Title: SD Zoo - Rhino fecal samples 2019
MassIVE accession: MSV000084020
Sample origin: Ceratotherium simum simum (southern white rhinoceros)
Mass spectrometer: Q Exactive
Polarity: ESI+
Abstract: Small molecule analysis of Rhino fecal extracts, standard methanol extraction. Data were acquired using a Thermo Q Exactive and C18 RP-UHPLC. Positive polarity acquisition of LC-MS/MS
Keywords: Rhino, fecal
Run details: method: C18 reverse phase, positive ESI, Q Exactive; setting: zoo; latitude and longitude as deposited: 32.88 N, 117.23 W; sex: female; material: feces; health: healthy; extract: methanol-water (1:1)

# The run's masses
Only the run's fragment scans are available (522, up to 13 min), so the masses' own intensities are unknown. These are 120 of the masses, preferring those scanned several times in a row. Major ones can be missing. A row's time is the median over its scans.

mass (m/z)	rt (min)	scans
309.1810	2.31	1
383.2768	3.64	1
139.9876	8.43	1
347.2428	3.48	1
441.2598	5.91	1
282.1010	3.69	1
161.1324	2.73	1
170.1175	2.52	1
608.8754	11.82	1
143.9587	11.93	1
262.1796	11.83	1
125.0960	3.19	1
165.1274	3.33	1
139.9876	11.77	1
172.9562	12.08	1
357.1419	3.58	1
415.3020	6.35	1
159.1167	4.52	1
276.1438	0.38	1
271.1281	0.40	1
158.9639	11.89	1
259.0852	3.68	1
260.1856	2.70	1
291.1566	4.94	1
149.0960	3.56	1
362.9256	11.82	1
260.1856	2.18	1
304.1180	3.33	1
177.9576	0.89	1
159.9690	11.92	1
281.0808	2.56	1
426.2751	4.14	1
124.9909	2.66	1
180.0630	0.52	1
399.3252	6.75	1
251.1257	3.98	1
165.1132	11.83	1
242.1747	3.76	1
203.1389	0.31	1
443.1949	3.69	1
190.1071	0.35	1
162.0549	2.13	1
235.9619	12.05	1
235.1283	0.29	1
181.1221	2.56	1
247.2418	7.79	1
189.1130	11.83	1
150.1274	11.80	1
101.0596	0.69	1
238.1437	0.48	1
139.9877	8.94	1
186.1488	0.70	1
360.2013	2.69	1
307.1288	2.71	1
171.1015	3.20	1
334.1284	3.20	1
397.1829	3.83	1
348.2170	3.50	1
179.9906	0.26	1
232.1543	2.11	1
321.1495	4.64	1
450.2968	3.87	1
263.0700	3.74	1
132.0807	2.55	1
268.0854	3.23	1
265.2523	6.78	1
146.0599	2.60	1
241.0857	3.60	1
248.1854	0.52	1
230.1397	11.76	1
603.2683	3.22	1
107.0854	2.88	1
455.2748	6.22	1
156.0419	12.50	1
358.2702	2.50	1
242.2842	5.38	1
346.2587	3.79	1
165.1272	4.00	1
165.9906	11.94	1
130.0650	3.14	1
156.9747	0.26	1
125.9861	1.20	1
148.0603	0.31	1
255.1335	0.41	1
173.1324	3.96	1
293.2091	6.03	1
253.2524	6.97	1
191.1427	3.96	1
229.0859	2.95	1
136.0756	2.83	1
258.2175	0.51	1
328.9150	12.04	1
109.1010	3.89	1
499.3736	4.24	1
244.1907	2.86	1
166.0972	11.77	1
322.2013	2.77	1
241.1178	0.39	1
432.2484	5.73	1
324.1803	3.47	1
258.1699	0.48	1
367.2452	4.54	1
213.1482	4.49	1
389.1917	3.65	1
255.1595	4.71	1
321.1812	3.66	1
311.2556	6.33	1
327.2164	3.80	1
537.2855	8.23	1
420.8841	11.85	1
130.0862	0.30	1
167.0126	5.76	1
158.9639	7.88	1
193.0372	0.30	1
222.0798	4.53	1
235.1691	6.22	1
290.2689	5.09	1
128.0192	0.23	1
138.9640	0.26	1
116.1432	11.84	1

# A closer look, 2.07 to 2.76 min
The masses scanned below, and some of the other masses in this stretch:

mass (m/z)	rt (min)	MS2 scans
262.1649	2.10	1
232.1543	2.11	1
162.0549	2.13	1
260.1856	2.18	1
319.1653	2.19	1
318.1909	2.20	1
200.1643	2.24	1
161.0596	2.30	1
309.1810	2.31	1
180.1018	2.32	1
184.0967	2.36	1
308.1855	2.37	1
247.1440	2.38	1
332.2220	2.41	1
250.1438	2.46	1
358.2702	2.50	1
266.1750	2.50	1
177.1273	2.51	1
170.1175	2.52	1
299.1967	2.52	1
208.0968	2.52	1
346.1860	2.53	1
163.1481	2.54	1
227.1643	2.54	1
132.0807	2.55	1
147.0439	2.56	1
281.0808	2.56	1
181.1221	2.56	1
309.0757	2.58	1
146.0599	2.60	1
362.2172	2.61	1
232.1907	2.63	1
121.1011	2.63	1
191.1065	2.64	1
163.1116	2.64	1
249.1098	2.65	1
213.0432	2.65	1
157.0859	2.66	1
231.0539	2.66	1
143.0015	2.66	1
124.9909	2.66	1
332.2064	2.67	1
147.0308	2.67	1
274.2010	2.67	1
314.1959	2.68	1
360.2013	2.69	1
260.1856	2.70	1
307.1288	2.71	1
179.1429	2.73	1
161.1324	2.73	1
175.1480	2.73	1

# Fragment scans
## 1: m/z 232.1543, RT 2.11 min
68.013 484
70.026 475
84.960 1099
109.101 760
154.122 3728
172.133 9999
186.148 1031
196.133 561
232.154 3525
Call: Composition C11H22NO4+; not identified further. Confidence 1.00.
Assigned peaks:
  232.154 = precursor
  196.133 = C11H18NO2+ (2 H2O lost)
  186.148 = C10H20NO2+ (CH2O2 lost)
  172.133 = C9H18NO2+ (C2H4O2 lost)
  154.122 = C9H16NO+ (C2H6O3 lost)
  109.101 = C8H13+
  68.013 = C3H2NO+

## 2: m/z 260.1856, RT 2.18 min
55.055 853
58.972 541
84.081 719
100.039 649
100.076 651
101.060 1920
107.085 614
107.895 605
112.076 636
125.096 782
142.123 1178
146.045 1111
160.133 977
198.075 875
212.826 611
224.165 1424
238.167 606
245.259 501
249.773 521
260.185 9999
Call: Composition C13H26NO4+; not identified further. Confidence 0.98. Likely class: Fatty Acyls.
Assigned peaks:
  260.185 = precursor
  224.165 = C13H22NO2+ (2 H2O lost)
  160.133 = C8H18NO2+
  146.045 = C5H8NO4+
  142.123 = C8H16NO+
  125.096 = C8H13O+
  112.076 = C6H10NO+
  107.085 = C8H11+
  101.060 = C5H9O2+
  100.076 = C5H10NO+
  100.039 = C4H6NO2+
  84.081 = C5H10N+
  55.055 = C4H7+

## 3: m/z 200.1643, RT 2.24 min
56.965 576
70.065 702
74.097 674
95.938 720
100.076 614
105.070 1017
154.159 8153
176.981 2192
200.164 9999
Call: Ion C11H22NO2+, likely [M+H]+ of C11H21NO2; structure open. Confidence 0.94.
Possible structures for C11H21NO2 [M+H]+ (probability):
  1-hexylpyrrolidine-2-carboxylic acid, CCCCCCN1CCCC1C(=O)O, p=0.13
  6-pentylpiperidine-2-carboxylic acid, CCCCCC1CCCC(C(=O)O)N1, p=0.04
  something else, p=0.83
Assigned peaks:
  200.164 = precursor
  154.159 = C10H20N+ (CH2O2 lost)
  105.070 = C8H9+
  100.076 = C5H10NO+
  74.097 = C4H12N+
  70.065 = C4H8N+

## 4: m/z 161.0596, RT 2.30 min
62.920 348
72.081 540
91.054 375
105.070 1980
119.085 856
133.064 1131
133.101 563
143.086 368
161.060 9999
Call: Composition C10H9O2+; not identified further. Confidence 1.00.
Assigned peaks:
  161.060 = precursor
  133.064 = C9H9O+ (CO lost)
  105.070 = C8H9+ (C2O2 lost)
  91.054 = C7H7+ (C3H2O2 lost)

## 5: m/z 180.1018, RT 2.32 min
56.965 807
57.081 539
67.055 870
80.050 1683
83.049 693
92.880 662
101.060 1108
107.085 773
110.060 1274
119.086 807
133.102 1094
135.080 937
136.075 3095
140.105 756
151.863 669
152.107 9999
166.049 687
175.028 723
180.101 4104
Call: Composition C10H14NO2+; not identified further. Confidence 1.00.
Assigned peaks:
  180.101 = precursor
  152.107 = C9H14NO+ (CO lost)
  136.075 = C8H10NO+ (C2H4O lost)
  135.080 = C9H11O+ (CH3NO lost)
  119.086 = C9H11+ (CH3NO2 lost)
  110.060 = C6H8NO+ (C4H6O lost)
  107.085 = C8H11+ (C2H3NO2 lost)
  101.060 = C5H9O2+ (C5H5N lost)
  83.049 = C5H7O+ (C5H7NO lost)
  80.050 = C5H6N+
  67.055 = C5H7+

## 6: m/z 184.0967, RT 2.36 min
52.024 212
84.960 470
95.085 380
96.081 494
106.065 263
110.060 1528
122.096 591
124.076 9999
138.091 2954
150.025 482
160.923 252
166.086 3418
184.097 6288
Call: Ion C9H14NO3+, likely [M+H]+ of C9H13NO3; structure open. Confidence 0.91.
Possible structures for C9H13NO3 [M+H]+ (probability):
  CC1(C)OC(=O)C2C(=O)NCCC21, p=0.07
  O=C(O)CC12CCCN1C(=O)CC2 (in silico), p=0.04
  something else, p=0.89
Assigned peaks:
  184.097 = precursor
  166.086 = C9H12NO2+ (H2O lost)
  138.091 = C8H12NO+ (CH2O2 lost)
  124.076 = C7H10NO+ (C2H4O2 lost)
  122.096 = C8H12N+ (CH2O3 lost)
  110.060 = C6H8NO+ (C3H6O2 lost)
  96.081 = C6H10N+ (C3H4O3 lost)

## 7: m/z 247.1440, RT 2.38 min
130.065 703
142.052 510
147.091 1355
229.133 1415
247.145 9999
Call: Composition C14H19N2O2+; not identified further. Confidence 0.99.
Assigned peaks:
  247.145 = precursor
  229.133 = C14H17N2O+ (H2O lost)
  147.091 = C9H11N2+
  142.052 = C9H6N2+•
  130.065 = C9H8N+

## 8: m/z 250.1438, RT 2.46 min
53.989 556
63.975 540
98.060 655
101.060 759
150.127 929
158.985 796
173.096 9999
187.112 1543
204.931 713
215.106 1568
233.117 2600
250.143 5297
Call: Composition C14H20NO3+; not identified further. Confidence 1.00.
Assigned peaks:
  250.143 = precursor
  233.117 = C14H17O3+ (NH3 lost)
  215.106 = C14H15O2+ (H2O + NH3 lost)
  187.112 = C13H15O+ (CH5NO2 lost)
  173.096 = C12H13O+ (C2H7NO2 lost)
  150.127 = C10H16N+
  101.060 = C5H9O2+

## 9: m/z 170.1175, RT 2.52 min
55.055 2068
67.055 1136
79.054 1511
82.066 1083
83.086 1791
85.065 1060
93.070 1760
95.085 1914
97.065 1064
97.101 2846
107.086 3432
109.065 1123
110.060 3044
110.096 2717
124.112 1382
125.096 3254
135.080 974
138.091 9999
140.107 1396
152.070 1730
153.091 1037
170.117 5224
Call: Ion C9H16NO2+, likely [M+H]+ of C9H15NO2; structure open. Confidence 0.75.
Assigned peaks:
  170.117 = precursor
  153.091 = C9H13O2+ (NH3 lost)
  140.107 = C8H14NO+ (CH2O lost)
  138.091 = C8H12NO+ (CH4O lost)
  135.080 = C9H11O+ (H2O + NH3 lost)
  125.096 = C8H13O+ (CH3NO lost)
  124.112 = C8H14N+ (CH2O2 lost)
  110.096 = C7H12N+ (C2H4O2 lost)
  110.060 = C6H8NO+ (C3H8O lost)
  109.065 = C7H9O+ (C2H7NO lost)
  107.086 = C8H11+ (CH5NO2 lost)
  97.101 = C7H13+ (C2H3NO2 lost)
  97.065 = C6H9O+ (C3H7NO lost)
  95.085 = C7H11+ (C2H5NO2 lost)
  93.070 = C7H9+ (C2H7NO2 lost)
  85.065 = C5H9O+ (C4H7NO lost)
  83.086 = C6H11+ (C3H5NO2 lost)
  82.066 = C5H8N+ (C4H8O2 lost)
  79.054 = C6H7+ (C3H9NO2 lost)
  67.055 = C5H7+
  55.055 = C4H7+

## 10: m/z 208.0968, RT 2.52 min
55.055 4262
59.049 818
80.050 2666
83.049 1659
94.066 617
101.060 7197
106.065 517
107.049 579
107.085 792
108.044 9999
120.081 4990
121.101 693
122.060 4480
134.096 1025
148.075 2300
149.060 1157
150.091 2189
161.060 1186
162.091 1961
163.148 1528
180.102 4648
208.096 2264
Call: Composition C11H14NO3+; not identified further. Confidence 0.99.
Possible structures (probability):
  5-[2-formyl-5-(hydroxymethyl)pyrrol-1-yl]pentanoic acid, O=Cc1ccc(CO)n1CCCCC(=O)O as [M+H-H2O]+ (in silico), p=0.06
  CC(C)C1C(=O)OCc2ccc(C=O)n21 as [M+H]+, p=0.06
  CC(CC(=O)O)Cn1c(C=O)ccc1CO as [M+H-H2O]+ (in silico), p=0.03
  something else, p=0.85
Assigned peaks:
  208.096 = precursor
  180.102 = C10H14NO2+ (CO lost)
  162.091 = C10H12NO+ (CH2O2 lost)
  161.060 = C10H9O2+ (CH5NO lost)
  150.091 = C9H12NO+ (C2H2O2 lost)
  149.060 = C9H9O2+ (C2H5NO lost)
  148.075 = C9H10NO+ (C2H4O2 lost)
  134.096 = C9H12N+ (C2H2O3 lost)
  122.060 = C7H8NO+ (C4H6O2 lost)
  121.101 = C9H13+ (C2HNO3 lost)
  120.081 = C8H10N+ (C3H4O3 lost)
  108.044 = C6H6NO+
  107.085 = C8H11+
  107.049 = C7H7O+
  106.065 = C7H8N+
  101.060 = C5H9O2+
  94.066 = C6H8N+
  83.049 = C5H7O+
  80.050 = C5H6N+
  59.049 = C3H7O+
  55.055 = C4H7+

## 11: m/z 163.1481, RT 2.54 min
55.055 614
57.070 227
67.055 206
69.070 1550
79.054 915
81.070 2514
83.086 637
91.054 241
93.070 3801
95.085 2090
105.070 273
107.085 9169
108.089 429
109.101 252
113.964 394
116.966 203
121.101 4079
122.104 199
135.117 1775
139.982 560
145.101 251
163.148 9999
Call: Composition C12H19+; not identified further. Confidence 0.99.
Assigned peaks:
  163.148 = precursor
  135.117 = C10H15+ (C2H4 lost)
  121.101 = C9H13+ (C3H6 lost)
  107.085 = C8H11+ (C4H8 lost)
  95.085 = C7H11+ (C5H8 lost)
  93.070 = C7H9+ (C5H10 lost)
  83.086 = C6H11+ (C6H8 lost)
  81.070 = C6H9+ (C6H10 lost)
  79.054 = C6H7+ (C6H12 lost)
  69.070 = C5H9+ (C7H10 lost)
  55.055 = C4H7+

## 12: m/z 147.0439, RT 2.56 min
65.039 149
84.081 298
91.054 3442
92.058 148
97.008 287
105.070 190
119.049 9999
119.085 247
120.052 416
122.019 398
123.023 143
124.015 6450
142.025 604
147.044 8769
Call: Composition C9H7O2+; not identified further. Confidence 1.00.
Assigned peaks:
  147.044 = precursor
  119.049 = C8H7O+ (CO lost)
  91.054 = C7H7+ (C2O2 lost)

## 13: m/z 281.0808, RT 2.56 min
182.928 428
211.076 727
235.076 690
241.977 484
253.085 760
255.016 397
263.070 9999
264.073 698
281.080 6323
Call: Composition C17H13O4+; not identified further. Confidence 1.00.
Assigned peaks:
  281.080 = precursor
  263.070 = C17H11O3+ (H2O lost)
  253.085 = C16H13O3+ (CO lost)
  235.076 = C16H11O2+ (CH2O2 lost)
  211.076 = C14H11O2+ (C3H2O2 lost)

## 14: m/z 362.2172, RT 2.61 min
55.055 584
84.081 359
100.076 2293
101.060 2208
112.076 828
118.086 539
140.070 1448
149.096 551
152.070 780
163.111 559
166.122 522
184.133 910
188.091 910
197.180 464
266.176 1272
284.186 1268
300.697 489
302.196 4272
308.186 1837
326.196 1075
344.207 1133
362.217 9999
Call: Ion C17H32NO7+, likely [M+H]+ of C17H31NO7; structure open. Confidence 0.95.
Assigned peaks:
  362.217 = precursor
  344.207 = C17H30NO6+ (H2O lost)
  326.196 = C17H28NO5+ (2 H2O lost)
  308.186 = C17H26NO4+ (3 H2O lost)
  302.196 = C15H28NO5+ (C2H4O2 lost)
  284.186 = C15H26NO4+ (C2H6O3 lost)
  266.176 = C15H24NO3+
  188.091 = C8H14NO4+
  184.133 = C10H18NO2+
  166.122 = C10H16NO+
  163.111 = C11H15O+
  152.070 = C8H10NO2+
  149.096 = C10H13O+
  140.070 = C7H10NO2+
  118.086 = C5H12NO2+
  112.076 = C6H10NO+
  101.060 = C5H9O2+
  100.076 = C5H10NO+
  84.081 = C5H10N+
  55.055 = C4H7+

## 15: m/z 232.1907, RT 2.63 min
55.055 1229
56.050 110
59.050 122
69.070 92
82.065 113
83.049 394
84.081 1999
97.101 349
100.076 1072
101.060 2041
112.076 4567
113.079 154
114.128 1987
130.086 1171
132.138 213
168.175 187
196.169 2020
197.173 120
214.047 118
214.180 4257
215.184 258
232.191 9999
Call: Ion C12H26NO3+, likely [M+H]+ of C12H25NO3; structure open. Confidence 0.99.
Assigned peaks:
  232.191 = precursor
  214.180 = C12H24NO2+ (H2O lost)
  196.169 = C12H22NO+ (2 H2O lost)
  168.175 = C11H22N+ (CH2O2 + H2O lost)
  132.138 = C7H18NO+
  130.086 = C6H12NO2+
  114.128 = C7H16N+
  112.076 = C6H10NO+
  101.060 = C5H9O2+
  100.076 = C5H10NO+
  97.101 = C7H13+
  84.081 = C5H10N+
  83.049 = C5H7O+
  55.055 = C4H7+

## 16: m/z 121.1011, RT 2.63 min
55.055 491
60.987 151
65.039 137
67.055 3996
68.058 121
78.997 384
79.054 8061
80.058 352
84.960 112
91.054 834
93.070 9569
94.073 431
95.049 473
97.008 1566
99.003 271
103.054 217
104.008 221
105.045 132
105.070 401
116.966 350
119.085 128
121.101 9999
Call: Composition C9H13+; not identified further. Confidence 1.00.
Assigned peaks:
  121.101 = precursor
  105.070 = C8H9+ (CH4 lost)
  93.070 = C7H9+ (C2H4 lost)
  91.054 = C7H7+ (C2H6 lost)
  79.054 = C6H7+ (C3H6 lost)
  67.055 = C5H7+ (C4H6 lost)
  55.055 = C4H7+ (C5H6 lost)

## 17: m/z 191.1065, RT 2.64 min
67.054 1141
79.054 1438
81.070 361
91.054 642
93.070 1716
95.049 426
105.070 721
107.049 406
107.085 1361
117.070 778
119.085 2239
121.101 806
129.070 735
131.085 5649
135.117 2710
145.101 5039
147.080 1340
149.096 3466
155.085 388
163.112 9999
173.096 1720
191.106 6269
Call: Composition C12H15O2+; not identified further. Confidence 1.00.
Assigned peaks:
  191.106 = precursor
  173.096 = C12H13O+ (H2O lost)
  163.112 = C11H15O+ (CO lost)
  149.096 = C10H13O+ (C2H2O lost)
  147.080 = C10H11O+ (C2H4O lost)
  145.101 = C11H13+ (CH2O2 lost)
  135.117 = C10H15+ (C2O2 lost)
  131.085 = C10H11+ (C2H4O2 lost)
  129.070 = C10H9+ (C2H6O2 lost)
  121.101 = C9H13+ (C3H2O2 lost)
  119.085 = C9H11+ (C3H4O2 lost)
  117.070 = C9H9+ (C3H6O2 lost)
  107.085 = C8H11+ (C4H4O2 lost)
  107.049 = C7H7O+ (C5H8O lost)
  105.070 = C8H9+ (C4H6O2 lost)
  95.049 = C6H7O+ (C6H8O lost)
  93.070 = C7H9+ (C5H6O2 lost)
  91.054 = C7H7+
  79.054 = C6H7+
  67.054 = C5H7+

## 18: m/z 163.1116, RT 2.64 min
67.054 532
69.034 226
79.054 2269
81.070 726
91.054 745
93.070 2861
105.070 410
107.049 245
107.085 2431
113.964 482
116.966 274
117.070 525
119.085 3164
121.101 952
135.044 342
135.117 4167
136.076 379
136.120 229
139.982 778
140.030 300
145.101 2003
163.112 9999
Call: Composition C11H15O+; not identified further. Confidence 1.00.
Assigned peaks:
  163.112 = precursor
  145.101 = C11H13+ (H2O lost)
  135.117 = C10H15+ (CO lost)
  121.101 = C9H13+ (C2H2O lost)
  119.085 = C9H11+ (C2H4O lost)
  117.070 = C9H9+ (C2H6O lost)
  107.085 = C8H11+ (C3H4O lost)
  107.049 = C7H7O+ (C4H8 lost)
  105.070 = C8H9+ (C3H6O lost)
  93.070 = C7H9+ (C4H6O lost)
  91.054 = C7H7+ (C4H8O lost)
  81.070 = C6H9+ (C5H6O lost)
  79.054 = C6H7+ (C5H8O lost)
  69.034 = C4H5O+ (C7H10 lost)
  67.054 = C5H7+ (C6H8O lost)

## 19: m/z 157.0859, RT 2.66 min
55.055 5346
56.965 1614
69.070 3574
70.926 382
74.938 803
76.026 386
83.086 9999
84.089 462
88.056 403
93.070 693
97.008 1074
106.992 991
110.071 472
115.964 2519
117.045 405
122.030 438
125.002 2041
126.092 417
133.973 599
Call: Composition C8H13O3+; not identified further. Confidence 1.00.
Possible structures (probability):
  Suberic acid, O=C(O)CCCCCCC(=O)O as [M+H-H2O]+, p=0.19
  3,3,5-trimethyloxane-2,6-dione, CC1CC(C)(C)C(=O)OC1=O as [M+H]+, p=0.08
  3-ethyl-3-methyloxane-2,6-dione, CCC1(C)CCC(=O)OC1=O as [M+H]+, p=0.07
  3,3-dimethyloxepane-2,7-dione, CC1(C)CCCC(=O)OC1=O as [M+H]+, p=0.06
  something else, p=0.60
Assigned peaks:
  93.070 = C7H9+ (CH2O2 + H2O lost)
  83.086 = C6H11+ (C2H2O3 lost)
  69.070 = C5H9+ (C3H4O3 lost)
  55.055 = C4H7+

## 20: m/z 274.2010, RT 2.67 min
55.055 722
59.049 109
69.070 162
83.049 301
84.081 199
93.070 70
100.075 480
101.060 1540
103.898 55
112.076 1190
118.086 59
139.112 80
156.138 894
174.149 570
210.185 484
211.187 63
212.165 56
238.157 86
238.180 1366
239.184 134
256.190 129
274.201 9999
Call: Ion C14H28NO4+, likely [M+H]+ of C14H27NO4; structure open. Confidence 1.00. Likely class: Fatty Acyls.
Possible structures for C14H27NO4 [M+H]+ (probability):
  O=C(O)CCCCCCCCNCCCCC(=O)O (in silico), p=0.16
  something else, p=0.84
Assigned peaks:
  274.201 = precursor
  256.190 = C14H26NO3+ (H2O lost)
  238.180 = C14H24NO2+ (2 H2O lost)
  210.185 = C13H24NO+ (CH2O2 + H2O lost)
  174.149 = C9H20NO2+
  156.138 = C9H18NO+
  139.112 = C9H15O+
  112.076 = C6H10NO+
  101.060 = C5H9O2+
  100.075 = C5H10NO+
  93.070 = C7H9+
  84.081 = C5H10N+
  83.049 = C5H7O+
  69.070 = C5H9+
  59.049 = C3H7O+
  55.055 = C4H7+

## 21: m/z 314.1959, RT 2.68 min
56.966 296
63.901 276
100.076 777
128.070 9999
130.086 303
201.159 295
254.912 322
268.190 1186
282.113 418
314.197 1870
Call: Composition C16H28NO5+; not identified further. Confidence 0.99.
Assigned peaks:
  314.197 = precursor
  268.190 = C15H26NO3+ (CH2O2 lost)
  128.070 = C6H10NO2+
  100.076 = C5H10NO+

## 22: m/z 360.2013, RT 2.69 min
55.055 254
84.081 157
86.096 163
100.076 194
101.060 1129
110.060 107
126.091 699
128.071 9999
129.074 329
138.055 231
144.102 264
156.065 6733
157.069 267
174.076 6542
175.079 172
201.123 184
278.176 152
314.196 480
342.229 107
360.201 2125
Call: Ion C17H30NO7+, likely [M+H]+ of C17H29NO7; structure open. Confidence 0.90. Likely class: Carboxylic acids and derivatives.
Assigned peaks:
  360.201 = precursor
  314.196 = C16H28NO5+ (CH2O2 lost)
  174.076 = C7H12NO4+
  156.065 = C7H10NO3+
  128.071 = C6H10NO2+
  126.091 = C7H12NO+
  101.060 = C5H9O2+

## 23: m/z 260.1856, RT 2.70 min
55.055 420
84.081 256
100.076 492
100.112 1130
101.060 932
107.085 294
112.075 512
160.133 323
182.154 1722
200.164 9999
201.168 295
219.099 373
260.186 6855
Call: Composition C13H26NO4+; not identified further. Confidence 0.99.
Assigned peaks:
  260.186 = precursor
  200.164 = C11H22NO2+ (C2H4O2 lost)
  182.154 = C11H20NO+ (C2H6O3 lost)
  112.075 = C6H10NO+
  101.060 = C5H9O2+
  100.112 = C6H14N+
  100.076 = C5H10NO+
  55.055 = C4H7+

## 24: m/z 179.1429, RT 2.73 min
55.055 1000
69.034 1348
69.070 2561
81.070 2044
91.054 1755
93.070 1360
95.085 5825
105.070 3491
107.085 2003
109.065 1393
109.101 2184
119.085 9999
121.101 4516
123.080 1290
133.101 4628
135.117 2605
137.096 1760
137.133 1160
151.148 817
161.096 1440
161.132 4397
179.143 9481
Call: Composition C12H19O+; not identified further. Confidence 1.00.
Assigned peaks:
  179.143 = precursor
  161.132 = C12H17+ (H2O lost)
  151.148 = C11H19+ (CO lost)
  137.133 = C10H17+ (C2H2O lost)
  137.096 = C9H13O+ (C3H6 lost)
  135.117 = C10H15+ (C2H4O lost)
  133.101 = C10H13+ (C2H6O lost)
  123.080 = C8H11O+ (C4H8 lost)
  121.101 = C9H13+ (C3H6O lost)
  119.085 = C9H11+ (C3H8O lost)
  109.101 = C8H13+ (C4H6O lost)
  109.065 = C7H9O+ (C5H10 lost)
  107.085 = C8H11+ (C4H8O lost)
  105.070 = C8H9+ (C4H10O lost)
  95.085 = C7H11+ (C5H8O lost)
  93.070 = C7H9+ (C5H10O lost)
  91.054 = C7H7+ (C5H12O lost)
  81.070 = C6H9+ (C6H10O lost)
  69.070 = C5H9+
  69.034 = C4H5O+
  55.055 = C4H7+

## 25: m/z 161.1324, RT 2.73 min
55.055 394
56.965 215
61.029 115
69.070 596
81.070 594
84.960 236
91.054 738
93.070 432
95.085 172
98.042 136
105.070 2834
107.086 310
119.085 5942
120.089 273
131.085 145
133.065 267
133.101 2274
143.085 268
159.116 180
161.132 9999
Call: Composition C12H17+; not identified further. Confidence 0.99.
Assigned peaks:
  161.132 = precursor
  133.101 = C10H13+ (C2H4 lost)
  119.085 = C9H11+ (C3H6 lost)
  107.086 = C8H11+ (C4H6 lost)
  105.070 = C8H9+ (C4H8 lost)
  93.070 = C7H9+ (C5H8 lost)
  91.054 = C7H7+ (C5H10 lost)
  81.070 = C6H9+ (C6H8 lost)
  69.070 = C5H9+ (C7H8 lost)
  55.055 = C4H7+

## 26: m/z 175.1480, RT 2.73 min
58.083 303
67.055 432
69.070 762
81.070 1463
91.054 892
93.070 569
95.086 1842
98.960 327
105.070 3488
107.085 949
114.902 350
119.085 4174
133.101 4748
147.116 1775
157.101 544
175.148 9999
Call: Composition C13H19+; not identified further. Confidence 1.00.
Possible structures for C13H20O [M+H-H2O]+ (probability):
  2,5,5-trimethyl-1,3,6,7-tetrahydronaphthalen-2-ol, CC1(O)CC=C2C(=CCCC2(C)C)C1, p=0.12
  CC1=CC2=CC(O)CC(C)(C)C2CC1 (in silico), p=0.03
  something else, p=0.85
Assigned peaks:
  175.148 = precursor
  147.116 = C11H15+ (C2H4 lost)
  133.101 = C10H13+ (C3H6 lost)
  119.085 = C9H11+ (C4H8 lost)
  107.085 = C8H11+ (C5H8 lost)
  105.070 = C8H9+ (C5H10 lost)
  95.086 = C7H11+ (C6H8 lost)
  93.070 = C7H9+ (C6H10 lost)
  91.054 = C7H7+ (C6H12 lost)
  81.070 = C6H9+ (C7H10 lost)
  69.070 = C5H9+
  67.055 = C5H7+

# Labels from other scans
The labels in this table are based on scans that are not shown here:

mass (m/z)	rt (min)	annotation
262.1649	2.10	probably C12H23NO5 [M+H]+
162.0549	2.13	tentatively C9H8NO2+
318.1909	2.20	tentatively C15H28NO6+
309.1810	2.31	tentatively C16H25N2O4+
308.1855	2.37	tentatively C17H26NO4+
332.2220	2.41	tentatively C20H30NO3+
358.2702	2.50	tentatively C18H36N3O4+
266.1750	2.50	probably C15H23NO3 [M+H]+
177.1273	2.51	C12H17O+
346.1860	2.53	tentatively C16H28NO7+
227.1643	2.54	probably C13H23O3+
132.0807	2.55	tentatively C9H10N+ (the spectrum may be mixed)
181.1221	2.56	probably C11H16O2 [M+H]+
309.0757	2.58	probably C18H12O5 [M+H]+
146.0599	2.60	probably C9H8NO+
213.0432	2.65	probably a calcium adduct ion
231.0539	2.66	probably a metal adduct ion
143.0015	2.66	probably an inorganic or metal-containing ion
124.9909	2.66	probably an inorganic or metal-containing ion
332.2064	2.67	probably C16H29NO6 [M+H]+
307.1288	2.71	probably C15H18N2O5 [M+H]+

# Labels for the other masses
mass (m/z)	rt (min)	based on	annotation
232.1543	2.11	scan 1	C11H22NO4+
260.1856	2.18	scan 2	C13H26NO4+
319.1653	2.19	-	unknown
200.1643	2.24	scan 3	probably C11H21NO2 [M+H]+
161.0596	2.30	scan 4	C10H9O2+
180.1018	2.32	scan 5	C10H14NO2+
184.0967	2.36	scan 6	probably C9H13NO3 [M+H]+
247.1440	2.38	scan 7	C14H19N2O2+
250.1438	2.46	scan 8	C14H20NO3+
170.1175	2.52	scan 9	probably C9H15NO2 [M+H]+
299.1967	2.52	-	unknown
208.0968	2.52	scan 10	C11H14NO3+
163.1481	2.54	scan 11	C12H19+
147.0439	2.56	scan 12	C9H7O2+
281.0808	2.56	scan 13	C17H13O4+
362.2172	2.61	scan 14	probably C17H31NO7 [M+H]+
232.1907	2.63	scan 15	probably C12H25NO3 [M+H]+
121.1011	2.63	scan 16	C9H13+
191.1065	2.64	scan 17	C12H15O2+
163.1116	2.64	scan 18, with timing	probably [M+H-H2O]+ of the molecule that gives 181.1221 (C11H16O2)
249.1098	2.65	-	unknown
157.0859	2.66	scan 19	C8H13O3+
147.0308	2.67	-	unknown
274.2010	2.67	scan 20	probably C14H27NO4 [M+H]+
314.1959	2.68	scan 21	C16H28NO5+
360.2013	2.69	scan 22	probably C17H29NO7 [M+H]+
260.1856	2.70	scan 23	C13H26NO4+
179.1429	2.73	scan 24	C12H19O+
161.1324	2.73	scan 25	C12H17+
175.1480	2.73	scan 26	C13H19+

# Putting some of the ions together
- At 2.56 min, 2 masses probably come from one molecule, C11H16O2: 181.1221 [M+H]+ and 163.1116 [M+H-H2O]+.